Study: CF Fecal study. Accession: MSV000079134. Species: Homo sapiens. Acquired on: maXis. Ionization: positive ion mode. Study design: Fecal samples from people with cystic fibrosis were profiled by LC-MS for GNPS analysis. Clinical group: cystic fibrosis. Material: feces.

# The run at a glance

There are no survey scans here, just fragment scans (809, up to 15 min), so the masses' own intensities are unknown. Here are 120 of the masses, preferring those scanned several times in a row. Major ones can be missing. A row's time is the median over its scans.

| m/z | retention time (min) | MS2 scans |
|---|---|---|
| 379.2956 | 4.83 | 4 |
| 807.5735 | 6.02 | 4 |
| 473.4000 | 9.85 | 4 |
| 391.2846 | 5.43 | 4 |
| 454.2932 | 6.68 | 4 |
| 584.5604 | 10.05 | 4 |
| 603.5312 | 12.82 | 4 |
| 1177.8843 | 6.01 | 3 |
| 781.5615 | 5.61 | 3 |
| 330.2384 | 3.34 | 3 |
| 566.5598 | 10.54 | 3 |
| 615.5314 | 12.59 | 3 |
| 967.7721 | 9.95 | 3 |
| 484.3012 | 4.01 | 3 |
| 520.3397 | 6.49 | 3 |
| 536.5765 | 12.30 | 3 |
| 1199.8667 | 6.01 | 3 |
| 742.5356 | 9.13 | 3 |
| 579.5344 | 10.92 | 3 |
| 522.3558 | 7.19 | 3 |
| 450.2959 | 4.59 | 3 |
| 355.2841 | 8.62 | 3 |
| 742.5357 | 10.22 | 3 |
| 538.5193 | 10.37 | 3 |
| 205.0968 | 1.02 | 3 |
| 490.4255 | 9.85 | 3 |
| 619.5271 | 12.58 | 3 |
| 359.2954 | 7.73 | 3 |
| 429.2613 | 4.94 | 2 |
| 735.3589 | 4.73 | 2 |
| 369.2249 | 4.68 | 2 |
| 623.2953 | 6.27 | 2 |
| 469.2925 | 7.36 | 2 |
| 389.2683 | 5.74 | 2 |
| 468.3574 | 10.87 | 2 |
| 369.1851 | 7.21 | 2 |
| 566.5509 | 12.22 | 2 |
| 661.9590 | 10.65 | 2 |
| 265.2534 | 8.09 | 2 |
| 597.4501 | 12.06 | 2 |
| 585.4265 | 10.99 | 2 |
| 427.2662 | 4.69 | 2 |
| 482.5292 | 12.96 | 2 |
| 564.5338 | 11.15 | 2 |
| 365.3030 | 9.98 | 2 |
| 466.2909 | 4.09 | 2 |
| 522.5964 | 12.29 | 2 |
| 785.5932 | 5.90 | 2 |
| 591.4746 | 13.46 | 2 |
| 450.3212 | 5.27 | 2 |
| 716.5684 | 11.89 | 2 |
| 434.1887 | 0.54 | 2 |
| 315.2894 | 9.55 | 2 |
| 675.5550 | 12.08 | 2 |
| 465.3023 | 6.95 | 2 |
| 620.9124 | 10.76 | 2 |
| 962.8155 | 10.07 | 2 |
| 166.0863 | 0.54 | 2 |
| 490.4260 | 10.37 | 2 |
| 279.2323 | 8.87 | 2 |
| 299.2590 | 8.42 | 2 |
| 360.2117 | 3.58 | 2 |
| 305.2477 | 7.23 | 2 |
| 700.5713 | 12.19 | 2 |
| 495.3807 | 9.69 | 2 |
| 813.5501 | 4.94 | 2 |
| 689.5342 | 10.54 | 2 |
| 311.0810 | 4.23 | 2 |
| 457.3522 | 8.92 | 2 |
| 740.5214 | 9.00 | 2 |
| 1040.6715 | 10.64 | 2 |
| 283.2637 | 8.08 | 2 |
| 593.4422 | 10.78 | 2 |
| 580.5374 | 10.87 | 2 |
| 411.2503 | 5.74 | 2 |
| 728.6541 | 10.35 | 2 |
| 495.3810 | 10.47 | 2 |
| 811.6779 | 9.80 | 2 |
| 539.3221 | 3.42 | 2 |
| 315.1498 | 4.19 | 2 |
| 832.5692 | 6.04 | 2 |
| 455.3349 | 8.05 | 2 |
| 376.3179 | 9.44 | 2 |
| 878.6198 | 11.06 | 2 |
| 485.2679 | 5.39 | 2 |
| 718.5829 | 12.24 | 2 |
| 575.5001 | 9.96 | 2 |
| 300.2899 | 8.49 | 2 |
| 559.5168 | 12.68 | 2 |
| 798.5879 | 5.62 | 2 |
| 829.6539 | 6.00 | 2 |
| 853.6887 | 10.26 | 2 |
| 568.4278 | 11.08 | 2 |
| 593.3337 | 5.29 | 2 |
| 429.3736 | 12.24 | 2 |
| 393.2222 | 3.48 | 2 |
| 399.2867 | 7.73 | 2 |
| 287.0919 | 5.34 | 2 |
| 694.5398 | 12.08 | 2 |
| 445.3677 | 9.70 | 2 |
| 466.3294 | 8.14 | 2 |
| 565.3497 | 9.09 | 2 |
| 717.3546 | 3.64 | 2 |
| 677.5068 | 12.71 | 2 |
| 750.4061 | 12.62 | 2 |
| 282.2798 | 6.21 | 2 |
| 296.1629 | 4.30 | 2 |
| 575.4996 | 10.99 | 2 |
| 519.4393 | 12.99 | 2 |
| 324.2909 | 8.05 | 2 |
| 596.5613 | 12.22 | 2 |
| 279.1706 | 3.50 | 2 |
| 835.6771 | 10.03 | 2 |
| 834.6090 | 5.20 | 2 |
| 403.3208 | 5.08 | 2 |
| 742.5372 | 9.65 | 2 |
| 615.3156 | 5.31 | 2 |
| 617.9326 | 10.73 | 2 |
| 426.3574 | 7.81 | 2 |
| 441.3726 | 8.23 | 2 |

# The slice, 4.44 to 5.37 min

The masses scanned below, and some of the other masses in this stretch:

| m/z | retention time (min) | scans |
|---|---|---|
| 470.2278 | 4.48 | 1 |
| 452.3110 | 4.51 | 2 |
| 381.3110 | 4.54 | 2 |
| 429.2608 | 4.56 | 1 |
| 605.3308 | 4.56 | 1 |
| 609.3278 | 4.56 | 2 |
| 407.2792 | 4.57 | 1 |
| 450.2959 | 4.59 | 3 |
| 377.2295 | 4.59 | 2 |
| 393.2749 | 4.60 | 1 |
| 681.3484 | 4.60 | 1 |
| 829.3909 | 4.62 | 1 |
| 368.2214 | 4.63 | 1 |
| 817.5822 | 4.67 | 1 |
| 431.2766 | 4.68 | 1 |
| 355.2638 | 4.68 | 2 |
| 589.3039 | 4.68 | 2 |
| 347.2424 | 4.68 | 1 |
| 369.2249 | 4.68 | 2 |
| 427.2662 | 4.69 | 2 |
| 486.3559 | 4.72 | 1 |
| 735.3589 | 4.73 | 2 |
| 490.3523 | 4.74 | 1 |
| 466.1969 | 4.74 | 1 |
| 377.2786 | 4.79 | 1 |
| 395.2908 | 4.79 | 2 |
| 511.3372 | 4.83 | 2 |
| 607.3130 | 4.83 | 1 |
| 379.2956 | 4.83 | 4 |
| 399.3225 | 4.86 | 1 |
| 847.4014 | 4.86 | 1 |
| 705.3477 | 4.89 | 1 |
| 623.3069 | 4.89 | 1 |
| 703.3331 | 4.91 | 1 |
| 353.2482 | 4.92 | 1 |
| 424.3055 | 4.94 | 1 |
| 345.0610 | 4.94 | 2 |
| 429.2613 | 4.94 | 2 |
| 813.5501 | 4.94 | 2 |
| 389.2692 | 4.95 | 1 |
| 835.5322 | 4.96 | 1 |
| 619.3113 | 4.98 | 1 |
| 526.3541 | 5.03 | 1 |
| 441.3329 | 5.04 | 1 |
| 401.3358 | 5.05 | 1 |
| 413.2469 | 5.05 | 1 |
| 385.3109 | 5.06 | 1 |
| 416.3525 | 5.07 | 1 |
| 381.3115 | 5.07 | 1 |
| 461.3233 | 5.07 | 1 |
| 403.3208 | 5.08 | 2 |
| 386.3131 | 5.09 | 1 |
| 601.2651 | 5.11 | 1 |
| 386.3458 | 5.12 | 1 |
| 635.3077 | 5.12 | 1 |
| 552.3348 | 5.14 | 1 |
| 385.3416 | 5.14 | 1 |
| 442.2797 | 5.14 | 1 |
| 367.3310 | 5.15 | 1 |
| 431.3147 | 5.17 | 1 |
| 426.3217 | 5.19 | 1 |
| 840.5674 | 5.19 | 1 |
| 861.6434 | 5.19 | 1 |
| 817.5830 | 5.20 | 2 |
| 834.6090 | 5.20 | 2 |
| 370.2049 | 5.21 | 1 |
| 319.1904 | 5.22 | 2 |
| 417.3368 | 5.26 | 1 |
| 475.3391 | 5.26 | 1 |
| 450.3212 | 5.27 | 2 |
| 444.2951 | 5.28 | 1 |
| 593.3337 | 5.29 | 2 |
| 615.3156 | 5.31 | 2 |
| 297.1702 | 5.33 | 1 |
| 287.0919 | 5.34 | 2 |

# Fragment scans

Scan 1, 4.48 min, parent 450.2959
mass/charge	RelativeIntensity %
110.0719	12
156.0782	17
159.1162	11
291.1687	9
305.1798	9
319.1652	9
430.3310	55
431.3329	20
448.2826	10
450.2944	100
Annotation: By mass alone: 159.1162 C12H15+.

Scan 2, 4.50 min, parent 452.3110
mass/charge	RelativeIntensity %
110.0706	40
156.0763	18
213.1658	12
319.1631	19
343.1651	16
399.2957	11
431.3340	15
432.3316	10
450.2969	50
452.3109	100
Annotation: Best ion formula, uncertain: C24H42N3O5+. This scan alone may not settle the call.

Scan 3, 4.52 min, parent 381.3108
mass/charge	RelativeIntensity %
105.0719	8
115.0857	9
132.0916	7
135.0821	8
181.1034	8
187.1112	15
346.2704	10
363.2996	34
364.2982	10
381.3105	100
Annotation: Best ion formula, uncertain: C22H41N2O3+. This scan alone may not settle the call.

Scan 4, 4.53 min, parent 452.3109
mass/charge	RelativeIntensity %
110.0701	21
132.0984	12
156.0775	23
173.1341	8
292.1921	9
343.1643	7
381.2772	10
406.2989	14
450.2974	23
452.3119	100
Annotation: Best ion formula, uncertain: C24H42N3O5+. This scan alone may not settle the call.

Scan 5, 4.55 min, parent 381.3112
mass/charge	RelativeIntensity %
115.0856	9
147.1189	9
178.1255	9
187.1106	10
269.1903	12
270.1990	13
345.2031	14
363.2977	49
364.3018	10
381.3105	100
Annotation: Best ion formula, uncertain: C22H41N2O3+. This scan alone may not settle the call.

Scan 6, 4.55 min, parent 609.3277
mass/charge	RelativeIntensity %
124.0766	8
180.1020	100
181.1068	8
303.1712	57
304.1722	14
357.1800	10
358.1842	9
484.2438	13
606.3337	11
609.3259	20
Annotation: C33H45N4O7+; most likely C33H44N4O7 as [M+H]+. No structure assigned. (p = 0.84). Class: Tetrapyrroles and derivatives.
Peak formulas, by exact mass: 180.1020 C10H14NO2+; 303.1712 C17H23N2O3+; 357.1800 C20H25N2O4+; 484.2438 C26H34N3O6+; 609.3259 C33H45N4O7+ precursor

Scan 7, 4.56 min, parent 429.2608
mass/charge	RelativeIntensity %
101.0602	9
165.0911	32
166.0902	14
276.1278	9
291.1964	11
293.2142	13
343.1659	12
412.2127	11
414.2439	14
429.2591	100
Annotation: The ion is C24H38NaO5+. This scan alone may not settle the call.

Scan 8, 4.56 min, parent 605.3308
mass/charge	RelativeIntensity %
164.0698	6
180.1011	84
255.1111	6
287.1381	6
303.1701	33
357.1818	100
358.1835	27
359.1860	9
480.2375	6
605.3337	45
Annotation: Best ion formula, uncertain: C34H45N4O6+. (p = 0.71). Class: Tetrapyrroles and derivatives. This scan alone may not settle the call.
Peak formulas, by exact mass: 164.0698 C9H10NO2+; 180.1011 C10H14NO2+; 287.1381 C16H19N2O3+; 303.1701 C17H23N2O3+; 357.1818 C20H25N2O4+; 480.2375 C28H34NO6+; 605.3337 C34H45N4O6+ precursor

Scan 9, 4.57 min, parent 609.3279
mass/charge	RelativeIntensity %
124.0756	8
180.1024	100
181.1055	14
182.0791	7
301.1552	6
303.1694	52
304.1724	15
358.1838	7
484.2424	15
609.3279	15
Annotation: C33H45N4O7+; most likely C33H44N4O7 as [M+H]+. No structure assigned. (p = 0.84). Class: Tetrapyrroles and derivatives.
Peak formulas, by exact mass: 124.0756 C7H10NO+; 180.1024 C10H14NO2+; 301.1552 C17H21N2O3+; 303.1694 C17H23N2O3+; 484.2424 C26H34N3O6+; 609.3279 C33H45N4O7+ precursor

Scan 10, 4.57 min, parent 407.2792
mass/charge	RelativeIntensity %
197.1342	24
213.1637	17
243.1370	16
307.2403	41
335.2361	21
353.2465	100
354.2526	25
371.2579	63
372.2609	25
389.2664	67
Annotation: Likely 3-alpha-7-beta-12-keto, CC(CCC(=O)O)C1CCC2C3C(O)CC4CC(O)CCC4(C)C3CC(=O)C12C or a close isomer (C24H38O5, [M+H]+).

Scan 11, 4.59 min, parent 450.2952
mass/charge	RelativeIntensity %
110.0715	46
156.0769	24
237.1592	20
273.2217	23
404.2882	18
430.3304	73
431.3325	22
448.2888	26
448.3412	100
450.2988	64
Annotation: Losses from the precursor: CH2O2 to 404.2882. By mass alone: 156.0769 C6H10N3O2+.

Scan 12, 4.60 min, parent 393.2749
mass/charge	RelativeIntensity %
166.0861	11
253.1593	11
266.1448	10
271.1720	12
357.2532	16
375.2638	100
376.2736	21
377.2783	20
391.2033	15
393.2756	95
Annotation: C22H37N2O4+; most likely C22H36N2O4 as [M+H]+. No structure assigned. (p = 0.72).
Peak formulas, by exact mass: 166.0861 C9H12NO2+; 357.2532 C22H33N2O2+ loss of 2 H2O; 375.2638 C22H35N2O3+ loss of H2O; 393.2756 C22H37N2O4+ precursor

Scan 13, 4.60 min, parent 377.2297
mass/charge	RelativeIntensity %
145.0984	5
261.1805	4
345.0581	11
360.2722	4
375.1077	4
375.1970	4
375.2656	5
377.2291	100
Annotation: Best ion formula, uncertain: C20H34NaO5+.

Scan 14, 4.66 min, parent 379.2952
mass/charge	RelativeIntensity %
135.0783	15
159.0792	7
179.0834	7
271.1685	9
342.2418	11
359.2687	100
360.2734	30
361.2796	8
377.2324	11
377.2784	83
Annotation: Best ion formula, uncertain: C22H39N2O3+. This scan alone may not settle the call.

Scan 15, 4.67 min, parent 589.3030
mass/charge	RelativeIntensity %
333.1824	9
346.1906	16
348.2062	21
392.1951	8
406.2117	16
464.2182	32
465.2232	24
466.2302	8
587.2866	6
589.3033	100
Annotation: C33H41N4O6+; most likely C33H40N4O6 as [M+H]+. No structure assigned. (p = 0.82). Class: Tetrapyrroles and derivatives.
Structure candidates for C33H40N4O6 [M+H]+, most likely first: 10% CC=C1C(=CC2=NC(=Cc3[nH]c(CC4NC(=O)C(CC)=C4C)c(C)c3CCC(=O)O)C(CCC(=O)O)=C2C)NC(=O)C1C (in silico); 90% something else
Peak formulas, by exact mass: 333.1824 C21H23N3O+•; 346.1906 C22H24N3O+; 348.2062 C22H26N3O+; 392.1951 C23H26N3O3+; 406.2117 C24H28N3O3+; 464.2182 C26H30N3O5+; 589.3033 C33H41N4O6+ precursor

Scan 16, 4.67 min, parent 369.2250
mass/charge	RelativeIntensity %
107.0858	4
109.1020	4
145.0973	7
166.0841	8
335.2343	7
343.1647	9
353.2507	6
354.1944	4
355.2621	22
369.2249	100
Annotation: The ion is C18H34NaO6+. Another ion of the same compound would help confirm this.

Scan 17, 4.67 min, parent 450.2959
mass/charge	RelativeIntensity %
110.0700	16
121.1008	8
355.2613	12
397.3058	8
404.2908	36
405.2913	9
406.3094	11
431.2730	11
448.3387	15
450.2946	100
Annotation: Losses from the precursor: CH2O2 to 404.2908. By mass alone: 121.1008 C9H13+.

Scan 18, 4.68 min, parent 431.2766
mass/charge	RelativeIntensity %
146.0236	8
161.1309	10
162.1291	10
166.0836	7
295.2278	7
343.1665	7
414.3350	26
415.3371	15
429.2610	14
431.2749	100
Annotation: Best ion formula, uncertain: C24H40NaO5+. This scan alone may not settle the call.

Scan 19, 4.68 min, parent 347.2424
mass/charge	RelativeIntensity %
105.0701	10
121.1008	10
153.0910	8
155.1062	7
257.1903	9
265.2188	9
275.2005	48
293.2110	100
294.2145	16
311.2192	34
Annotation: C18H35O6+; most likely C18H34O6 as [M+H]+. No structure assigned. (p = 0.95). Class: Fatty Acyls.
Peak formulas, by exact mass: 105.0701 C8H9+; 121.1008 C9H13+; 153.0910 C9H13O2+; 155.1062 C9H15O2+; 257.1903 C18H25O+; 275.2005 C18H27O2+; 293.2110 C18H29O3+ loss of 3 H2O

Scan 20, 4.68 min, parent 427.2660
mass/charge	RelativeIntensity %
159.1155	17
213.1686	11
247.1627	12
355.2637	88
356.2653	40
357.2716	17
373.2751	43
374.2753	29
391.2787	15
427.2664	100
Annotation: Unassigned.

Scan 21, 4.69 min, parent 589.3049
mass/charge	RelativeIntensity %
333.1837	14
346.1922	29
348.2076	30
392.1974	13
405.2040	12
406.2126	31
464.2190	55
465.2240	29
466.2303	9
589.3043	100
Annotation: C33H41N4O6+; most likely C33H40N4O6 as [M+H]+. No structure assigned. (p = 0.85). Class: Tetrapyrroles and derivatives.
Structure candidates for C33H40N4O6 [M+H]+, most likely first: 13% CC=C1C(=CC2=NC(=Cc3[nH]c(CC4NC(=O)C(CC)=C4C)c(C)c3CCC(=O)O)C(CCC(=O)O)=C2C)NC(=O)C1C (in silico); 87% something else
Peak formulas, by exact mass: 333.1837 C23H25O2+; 348.2076 C22H26N3O+; 392.1974 C23H26N3O3+; 406.2126 C24H28N3O3+; 465.2240 C26H31N3O5+•; 589.3043 C33H41N4O6+ precursor

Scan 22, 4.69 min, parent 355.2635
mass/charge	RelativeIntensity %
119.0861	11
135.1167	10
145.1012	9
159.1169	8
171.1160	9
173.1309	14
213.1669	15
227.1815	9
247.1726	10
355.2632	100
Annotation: The ion is C24H35O2+.

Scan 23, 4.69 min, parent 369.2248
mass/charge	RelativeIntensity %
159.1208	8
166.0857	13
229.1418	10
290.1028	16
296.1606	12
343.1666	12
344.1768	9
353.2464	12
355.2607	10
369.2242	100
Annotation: Elutes with scan 19, and the two masses fit one molecule, C18H34O6, as [M+H]+ there and [M+Na]+ here. That would make the ion C18H34NaO6+.

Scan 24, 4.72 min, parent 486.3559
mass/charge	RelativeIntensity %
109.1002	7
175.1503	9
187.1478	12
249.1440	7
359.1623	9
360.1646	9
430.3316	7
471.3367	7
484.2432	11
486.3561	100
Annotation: Best ion formula, uncertain: C30H48NO4+. This scan alone may not settle the call.

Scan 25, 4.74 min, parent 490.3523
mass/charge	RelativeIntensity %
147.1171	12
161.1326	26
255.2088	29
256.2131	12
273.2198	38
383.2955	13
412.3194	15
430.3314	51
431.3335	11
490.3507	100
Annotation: C29H48NO5+; most likely C29H47NO5 as [M+H]+. No structure assigned.

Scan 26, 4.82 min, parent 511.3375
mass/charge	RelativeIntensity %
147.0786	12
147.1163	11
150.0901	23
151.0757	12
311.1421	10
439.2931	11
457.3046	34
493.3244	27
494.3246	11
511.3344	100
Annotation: Losses from the precursor: 3 H2O to 457.3046. By mass alone: 151.0757 C9H11O2+, 147.1163 C11H15+.

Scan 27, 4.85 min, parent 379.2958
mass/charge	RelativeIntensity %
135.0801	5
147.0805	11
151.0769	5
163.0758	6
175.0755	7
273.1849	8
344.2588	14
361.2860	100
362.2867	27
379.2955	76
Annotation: Best ion formula, uncertain: C22H39N2O3+. (p = 0.81).
Peak formulas, by exact mass: 135.0801 C9H11O+; 147.0805 C10H11O+; 163.0758 C10H11O2+; 175.0755 C11H11O2+; 344.2588 C22H34NO2+ loss of H2O + NH3; 361.2860 C22H37N2O2+ loss of H2O; 379.2955 C22H39N2O3+ precursor

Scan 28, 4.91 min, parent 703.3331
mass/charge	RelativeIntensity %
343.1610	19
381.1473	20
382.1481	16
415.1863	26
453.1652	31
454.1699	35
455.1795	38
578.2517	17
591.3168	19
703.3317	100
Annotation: Formula C37H41F3N8O3 ([M+H]+), rings plus double bonds: 20. No structure assigned.
Peak formulas, by exact mass: 454.1699 C23H22F2N5O3+; 578.2517 C35H31F3N5+; 703.3317 C37H42F3N8O3+ precursor

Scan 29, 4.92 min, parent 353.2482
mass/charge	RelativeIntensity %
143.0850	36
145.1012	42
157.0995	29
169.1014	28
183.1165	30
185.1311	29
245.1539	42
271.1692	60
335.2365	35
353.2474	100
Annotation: The ion is C24H33O2+. (p = 1.00). Class: Steroids and steroid derivatives. May be an in-source fragment.
Peak formulas, by exact mass: 143.0850 C11H11+; 145.1012 C11H13+; 169.1014 C13H13+; 183.1165 C14H15+; 245.1539 C16H21O2+; 271.1692 C18H23O2+ loss of C6H10; 335.2365 C24H31O+ loss of H2O; 353.2474 C24H33O2+ precursor

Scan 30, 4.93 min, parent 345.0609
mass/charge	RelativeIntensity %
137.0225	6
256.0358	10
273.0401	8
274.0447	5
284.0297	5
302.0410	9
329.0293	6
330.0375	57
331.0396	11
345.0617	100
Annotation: C17H13O8+; most likely C17H12O8 as [M+H]+. No structure assigned. (p = 0.96). Class: Flavonoids.
Structure candidates for C17H12O8 [M+H]+, most likely first: 48% 5,3',4'-Trihydroxy-3-methoxy-6,7-methylenedioxyflavone, COc1c(-c2ccc(O)c(O)c2)oc2cc3c(c(O)c2c1=O)OCO3; 6% Wharangin, COc1c(-c2ccc(O)c(O)c2)oc2c3c(cc(O)c2c1=O)OCO3; 46% something else
Peak formulas, by exact mass: 137.0225 C7H5O3+; 256.0358 C14H8O5+•; 273.0401 C14H9O6+ loss of C3H4O2; 302.0410 C15H10O7+•; 329.0293 C16H9O8+ loss of CH4; 330.0375 C16H10O8+•; 345.0617 C17H13O8+ precursor

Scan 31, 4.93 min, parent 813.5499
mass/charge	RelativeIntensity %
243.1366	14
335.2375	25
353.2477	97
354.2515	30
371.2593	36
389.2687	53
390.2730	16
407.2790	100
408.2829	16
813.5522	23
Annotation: The ion is C48H77O10+. (p = 1.00). Class: Steroids and steroid derivatives.
Peak formulas, by exact mass: 335.2375 C24H31O+; 353.2477 C24H33O2+; 371.2593 C24H35O3+; 389.2687 C24H37O4+; 407.2790 C24H39O5+; 813.5522 C48H77O10+ precursor

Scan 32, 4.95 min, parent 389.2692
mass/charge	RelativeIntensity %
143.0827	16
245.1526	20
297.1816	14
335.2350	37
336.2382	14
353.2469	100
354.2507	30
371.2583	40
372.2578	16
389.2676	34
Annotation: [M+H-H2O]+ of C24H38O5; best candidate, uncertain: 7-Ketodeoxycholic acid, CC(CCC(=O)O)C1CCC2C3C(=O)CC4CC(O)CCC4(C)C3CC(O)C12C. (p = 0.69). Class: Steroids and steroid derivatives.
Structure candidates, most likely first: 69% 7-Ketodeoxycholic acid, CC(CCC(=O)O)C1CCC2C3C(=O)CC4CC(O)CCC4(C)C3CC(O)C12C as [M+H-H2O]+; 4% CC(CCC(=O)O)C1CCC2C3=CCC4CC(O)CCC4(C)C3=CC(O)C21C as [M+H]+; 27% something else
Peak formulas, by exact mass: 245.1526 C16H21O2+; 353.2469 C24H33O2+ loss of 2 H2O; 371.2583 C24H35O3+ loss of H2O; 389.2676 C24H37O4+ precursor

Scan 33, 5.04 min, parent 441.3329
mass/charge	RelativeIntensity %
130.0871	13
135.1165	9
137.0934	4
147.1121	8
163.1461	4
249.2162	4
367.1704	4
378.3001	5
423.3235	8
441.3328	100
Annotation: By mass alone: 147.1121 C6H15N2O2+, 135.1165 C10H15+.

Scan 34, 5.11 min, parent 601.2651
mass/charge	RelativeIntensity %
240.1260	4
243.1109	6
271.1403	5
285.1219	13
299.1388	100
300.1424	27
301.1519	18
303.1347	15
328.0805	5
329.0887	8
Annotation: C33H37N4O7+; most likely C33H36N4O7 as [M+H]+. No structure assigned. (p = 0.91). Class: Tetrapyrroles and derivatives.
Peak formulas, by exact mass: 271.1403 C11H19N4O4+; 299.1388 C17H19N2O3+; 301.1519 C14H23NO6+•; 303.1347 C16H19N2O4+; 328.0805 C17H14NO6+; 329.0887 C15H13N4O5+

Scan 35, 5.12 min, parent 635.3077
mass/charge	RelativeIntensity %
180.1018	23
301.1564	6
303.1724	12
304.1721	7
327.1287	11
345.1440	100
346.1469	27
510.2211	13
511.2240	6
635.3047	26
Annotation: C34H43N4O8+; most likely C34H42N4O8 as [M+H]+. No structure assigned. (p = 0.84). Class: Tetrapyrroles and derivatives.
Peak formulas, by exact mass: 180.1018 C10H14NO2+; 303.1724 C20H21N3+•; 327.1287 C13H19N4O6+; 345.1440 C18H21N2O5+; 510.2211 C27H32N3O7+; 635.3047 C34H43N4O8+ precursor

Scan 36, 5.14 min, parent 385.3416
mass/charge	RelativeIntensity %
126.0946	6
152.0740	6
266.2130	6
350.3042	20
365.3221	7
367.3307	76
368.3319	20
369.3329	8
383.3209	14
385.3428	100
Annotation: Losses from the precursor: H2O to 367.3307, H2O + NH3 to 350.3042. Ranked ion formulas (unconfirmed): C22H45N2O3+ 0.71. Top candidate: [M+H]+ of C22H44N2O3. If C22H45N2O3+: peaks explained: 367.3307 C22H43N2O2+, 350.3042 C22H40NO2+.

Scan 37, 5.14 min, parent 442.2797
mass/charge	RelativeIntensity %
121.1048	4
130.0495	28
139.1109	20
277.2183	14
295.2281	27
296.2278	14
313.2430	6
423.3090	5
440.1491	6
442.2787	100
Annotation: Best ion formula, uncertain: C23H40NO7+. (p = 0.56).
Peak formulas, by exact mass: 130.0495 C5H8NO3+; 139.1109 C9H15O+; 295.2281 C21H29N+•; 442.2787 C23H40NO7+ precursor

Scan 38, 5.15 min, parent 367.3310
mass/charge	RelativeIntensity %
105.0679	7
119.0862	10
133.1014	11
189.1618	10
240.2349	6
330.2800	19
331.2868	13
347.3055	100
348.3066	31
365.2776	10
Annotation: By mass alone: 133.1014 C10H13+.

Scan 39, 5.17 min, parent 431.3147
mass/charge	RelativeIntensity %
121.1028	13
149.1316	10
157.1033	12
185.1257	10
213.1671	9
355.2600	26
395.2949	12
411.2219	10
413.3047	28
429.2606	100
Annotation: The ion is C27H43O4+. This scan alone may not settle the call.

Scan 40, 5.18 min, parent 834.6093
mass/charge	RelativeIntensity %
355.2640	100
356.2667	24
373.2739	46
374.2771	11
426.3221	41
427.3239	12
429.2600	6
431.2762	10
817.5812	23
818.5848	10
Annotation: The ion is C48H84NO10+. (p = 0.97). Class: Steroids and steroid derivatives.
Peak formulas, by exact mass: 355.2640 C24H35O2+; 373.2739 C24H37O3+; 426.3221 C24H44NO5+; 817.5812 C48H81O10+ loss of NH3

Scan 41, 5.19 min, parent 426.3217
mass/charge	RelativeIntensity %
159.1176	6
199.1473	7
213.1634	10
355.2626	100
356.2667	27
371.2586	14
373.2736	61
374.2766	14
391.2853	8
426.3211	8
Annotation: cholic acid, CC(CCC(=O)O)C1CCC2C3C(O)CC4CC(O)CCC4(C)C3CC(O)C12C or a close isomer (C24H40O5, [M+NH4]+). (p = 0.96). Class: Steroids and steroid derivatives.
Structure candidates for C24H40O5 [M+NH4]+, most likely first: 44% cholic acid, CC(CCC(=O)O)C1CCC2C3C(O)CC4CC(O)CCC4(C)C3CC(O)C12C; 10% Muricholic acid, CC(CCC(=O)O)C1CCC2C3C(O)C(O)C4CC(O)CCC4(C)C3CCC12C; 7% CC(CCC(=O)O)C1C(O)CC2C3C(O)CC4CCCCC4(C)C3CC(O)C21C; 5% CC(CCC(=O)O)C1CC(O)C2C3CCC4CC(O)CCC4(C)C3C(O)CC12C; 4% 1,3,12-Trihydroxycholan-24-oic acid, CC(CCC(=O)O)C1CCC2C3CCC4CC(O)CC(O)C4(C)C3CC(O)C12C; 30% something else
Peak formulas, by exact mass: 159.1176 C12H15+; 199.1473 C15H19+; 213.1634 C16H21+; 355.2626 C24H35O2+; 373.2736 C24H37O3+ loss of 2 H2O + NH3; 391.2853 C24H39O4+ loss of H2O + NH3; 426.3211 C24H44NO5+ precursor

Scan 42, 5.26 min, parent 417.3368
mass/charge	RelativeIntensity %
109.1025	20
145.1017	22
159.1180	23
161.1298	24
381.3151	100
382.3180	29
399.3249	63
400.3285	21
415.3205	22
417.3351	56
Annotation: The ion is C27H45O3+. (p = 1.00). Class: Steroids and steroid derivatives.
Structure candidates, most likely first: 27% Calcitriol, C=C1C(=CC=C2CCCC3(C)C2CCC3C(C)CCCC(C)(C)O)CC(O)CC1O as [M+H]+; 16% Secalciferol, C=C1CCC(O)CC1=CC=C1CCCC2(C)C1CCC2C(C)CCC(O)C(C)(C)O as [M+H]+; 6% 1alpha,25-Dihydroxy-previtamin D3, CC1=C(C=CC2=CCCC3(C)C2CCC3C(C)CCCC(C)(C)O)CC(O)CC1O as [M+H]+; 4% 5beta-Bufol, CC(CCCC(C)(O)CO)C1CCC2C3C(O)CC4CC(O)CCC4(C)C3CC(O)C12C as [M+H-2H2O]+; 47% something else
Peak formulas, by exact mass: 145.1017 C11H13+; 381.3151 C27H41O+ loss of 2 H2O; 399.3249 C27H43O2+ loss of H2O; 417.3351 C27H45O3+ precursor

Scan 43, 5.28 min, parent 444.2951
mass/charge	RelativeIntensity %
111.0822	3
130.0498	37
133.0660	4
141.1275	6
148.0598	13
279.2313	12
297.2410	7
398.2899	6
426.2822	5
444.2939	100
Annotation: Tentatively 2-(17-carboxyheptadecanoylamino)pentanedioic acid, O=C(O)CCCCCCCCCCCCCCCCC(=O)NC(CCC(=O)O)C(=O)O or a related isomer (C23H41NO7, [M+H]+). (p = 0.57). Class: Carboxylic acids and derivatives.
Peak formulas, by exact mass: 130.0498 C5H8NO3+; 141.1275 C9H17O+; 148.0598 C5H10NO4+; 279.2313 C18H31O2+; 297.2410 C18H33O3+; 398.2899 C22H40NO5+ loss of CH2O2; 444.2939 C23H42NO7+ precursor

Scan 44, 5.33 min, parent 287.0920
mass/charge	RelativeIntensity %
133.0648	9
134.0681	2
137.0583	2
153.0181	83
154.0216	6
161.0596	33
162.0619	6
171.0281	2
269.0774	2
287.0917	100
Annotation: Neutral formula C16H14O5 ([M+H]+); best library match isosakuranetin, SMILES COc1ccc(C2CC(=O)c3c(O)cc(O)cc3O2)cc1. Belongs to Flavonoids.
Peak formulas, by exact mass: 133.0648 C9H9O+; 153.0181 C7H5O4+; 161.0596 C10H9O2+; 287.0917 C16H15O5+ precursor

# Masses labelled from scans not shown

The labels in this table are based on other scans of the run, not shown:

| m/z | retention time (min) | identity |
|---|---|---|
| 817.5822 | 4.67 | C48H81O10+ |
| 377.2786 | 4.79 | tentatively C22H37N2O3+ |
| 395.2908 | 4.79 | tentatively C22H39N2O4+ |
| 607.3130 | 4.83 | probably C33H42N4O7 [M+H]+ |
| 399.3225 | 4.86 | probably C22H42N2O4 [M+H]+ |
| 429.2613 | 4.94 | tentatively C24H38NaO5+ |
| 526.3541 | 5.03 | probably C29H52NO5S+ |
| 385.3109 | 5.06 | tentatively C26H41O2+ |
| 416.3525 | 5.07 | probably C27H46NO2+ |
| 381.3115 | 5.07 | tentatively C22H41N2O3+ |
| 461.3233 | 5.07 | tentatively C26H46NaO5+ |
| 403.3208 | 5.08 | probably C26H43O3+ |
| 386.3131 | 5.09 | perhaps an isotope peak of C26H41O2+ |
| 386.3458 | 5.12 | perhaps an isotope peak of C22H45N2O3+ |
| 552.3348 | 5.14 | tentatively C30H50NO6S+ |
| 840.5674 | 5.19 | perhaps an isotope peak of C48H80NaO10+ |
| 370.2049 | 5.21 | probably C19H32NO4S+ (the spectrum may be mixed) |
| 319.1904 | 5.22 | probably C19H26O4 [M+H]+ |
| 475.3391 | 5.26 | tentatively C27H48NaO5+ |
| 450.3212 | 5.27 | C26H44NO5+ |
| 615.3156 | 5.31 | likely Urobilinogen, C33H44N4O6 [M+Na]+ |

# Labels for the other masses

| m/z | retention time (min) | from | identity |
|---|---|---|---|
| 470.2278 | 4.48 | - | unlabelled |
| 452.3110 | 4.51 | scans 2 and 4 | tentatively C24H42N3O5+ |
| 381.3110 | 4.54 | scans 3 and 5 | tentatively C22H41N2O3+ |
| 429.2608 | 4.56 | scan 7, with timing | probably [M+Na]+ of the molecule that gives 407.2792 (likely 3-alpha-7-beta-12-keto or an isomer) |
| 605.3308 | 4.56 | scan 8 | tentatively C34H45N4O6+ |
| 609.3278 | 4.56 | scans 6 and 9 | probably C33H44N4O7 [M+H]+ |
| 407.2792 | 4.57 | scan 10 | likely 3-alpha-7-beta-12-keto or an isomer, C24H38O5 [M+H]+ |
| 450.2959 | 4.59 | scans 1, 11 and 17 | unlabelled |
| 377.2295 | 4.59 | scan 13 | tentatively C20H34NaO5+ |
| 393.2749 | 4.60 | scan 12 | probably C22H36N2O4 [M+H]+ |
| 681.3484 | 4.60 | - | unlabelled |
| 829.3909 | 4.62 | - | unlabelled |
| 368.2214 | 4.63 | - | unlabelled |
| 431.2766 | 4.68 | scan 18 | tentatively C24H40NaO5+ |
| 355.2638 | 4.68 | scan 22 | probably C24H35O2+ |
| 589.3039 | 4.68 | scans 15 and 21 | probably C33H40N4O6 [M+H]+ |
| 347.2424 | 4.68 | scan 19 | probably C18H34O6 [M+H]+ |
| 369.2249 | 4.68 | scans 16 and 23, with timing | probably [M+Na]+ of the molecule that gives 347.2424 (C18H34O6) |
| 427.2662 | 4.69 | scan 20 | unlabelled |
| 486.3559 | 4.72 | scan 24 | tentatively C30H48NO4+ |
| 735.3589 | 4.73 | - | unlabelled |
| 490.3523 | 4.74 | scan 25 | probably C29H47NO5 [M+H]+ |
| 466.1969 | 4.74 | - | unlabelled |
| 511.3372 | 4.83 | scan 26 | unlabelled |
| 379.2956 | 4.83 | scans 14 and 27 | tentatively C22H39N2O3+ |
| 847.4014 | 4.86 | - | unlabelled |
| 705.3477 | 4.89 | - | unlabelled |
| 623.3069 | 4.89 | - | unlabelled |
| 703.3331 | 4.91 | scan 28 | probably C37H41F3N8O3 [M+H]+ |
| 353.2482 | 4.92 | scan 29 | C24H33O2+ |
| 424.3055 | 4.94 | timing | probably [M+NH4]+ of the molecule that gives 389.2692 (tentatively 7-Ketodeoxycholic acid) |
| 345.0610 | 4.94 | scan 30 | probably C17H12O8 [M+H]+ |
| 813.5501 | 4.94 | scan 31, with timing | probably [2M+H]+ of the molecule that gives 389.2692 (tentatively 7-Ketodeoxycholic acid) |
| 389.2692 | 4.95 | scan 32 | tentatively 7-Ketodeoxycholic acid, C24H38O5 [M+H-H2O]+ |
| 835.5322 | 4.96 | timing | probably [2M+Na]+ of the molecule that gives 389.2692 (tentatively 7-Ketodeoxycholic acid) |
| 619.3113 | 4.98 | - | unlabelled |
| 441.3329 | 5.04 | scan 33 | unlabelled |
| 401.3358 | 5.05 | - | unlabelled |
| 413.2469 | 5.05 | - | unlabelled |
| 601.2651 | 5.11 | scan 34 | probably C33H36N4O7 [M+H]+ |
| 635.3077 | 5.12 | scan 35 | probably C34H42N4O8 [M+H]+ |
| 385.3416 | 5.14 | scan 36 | unlabelled |
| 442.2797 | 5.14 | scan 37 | tentatively C23H40NO7+ |
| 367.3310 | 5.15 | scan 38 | unlabelled |
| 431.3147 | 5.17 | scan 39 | probably C27H43O4+ |
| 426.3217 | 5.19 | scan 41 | cholic acid or an isomer, C24H40O5 [M+NH4]+ |
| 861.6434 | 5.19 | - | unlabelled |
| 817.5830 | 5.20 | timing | probably [2M+H]+ of the molecule that gives 426.3217 (cholic acid or an isomer) |
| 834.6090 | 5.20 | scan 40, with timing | probably [2M+NH4]+ of the molecule that gives 426.3217 (cholic acid or an isomer) |
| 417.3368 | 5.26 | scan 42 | C27H45O3+ |
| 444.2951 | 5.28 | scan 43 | tentatively 2-(17-carboxyheptadecanoylamino)pentanedioic acid or an isomer, C23H41NO7 [M+H]+ |
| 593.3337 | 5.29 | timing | probably [M+H]+ of the molecule that gives 615.3156 (likely Urobilinogen) |
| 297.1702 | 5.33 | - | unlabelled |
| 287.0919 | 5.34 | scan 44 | putatively isosakuranetin, C16H14O5 [M+H]+ |

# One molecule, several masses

- At 4.57 min, 2 masses probably come from one molecule, likely 3-alpha-7-beta-12-keto or an isomer (C24H38O5): 407.2792 [M+H]+ and 429.2608 [M+Na]+.
- At 4.68 min, 2 masses probably come from one molecule, C18H34O6: 347.2424 [M+H]+ and 369.2249 [M+Na]+.
- At 4.95 min, 4 masses probably come from one molecule, tentatively 7-Ketodeoxycholic acid (C24H38O5): 389.2692 [M+H-H2O]+, 424.3055 [M+NH4]+, 813.5501 [2M+H]+ and 835.5322 [2M+Na]+.
- At 5.19 min, 3 masses probably come from one molecule, cholic acid or an isomer (C24H40O5): 426.3217 [M+NH4]+, 817.5830 [2M+H]+ and 834.6090 [2M+NH4]+.
- At 5.31 min, 2 masses probably come from one molecule, likely Urobilinogen (C33H44N4O6): 615.3156 [M+Na]+ and 593.3337 [M+H]+.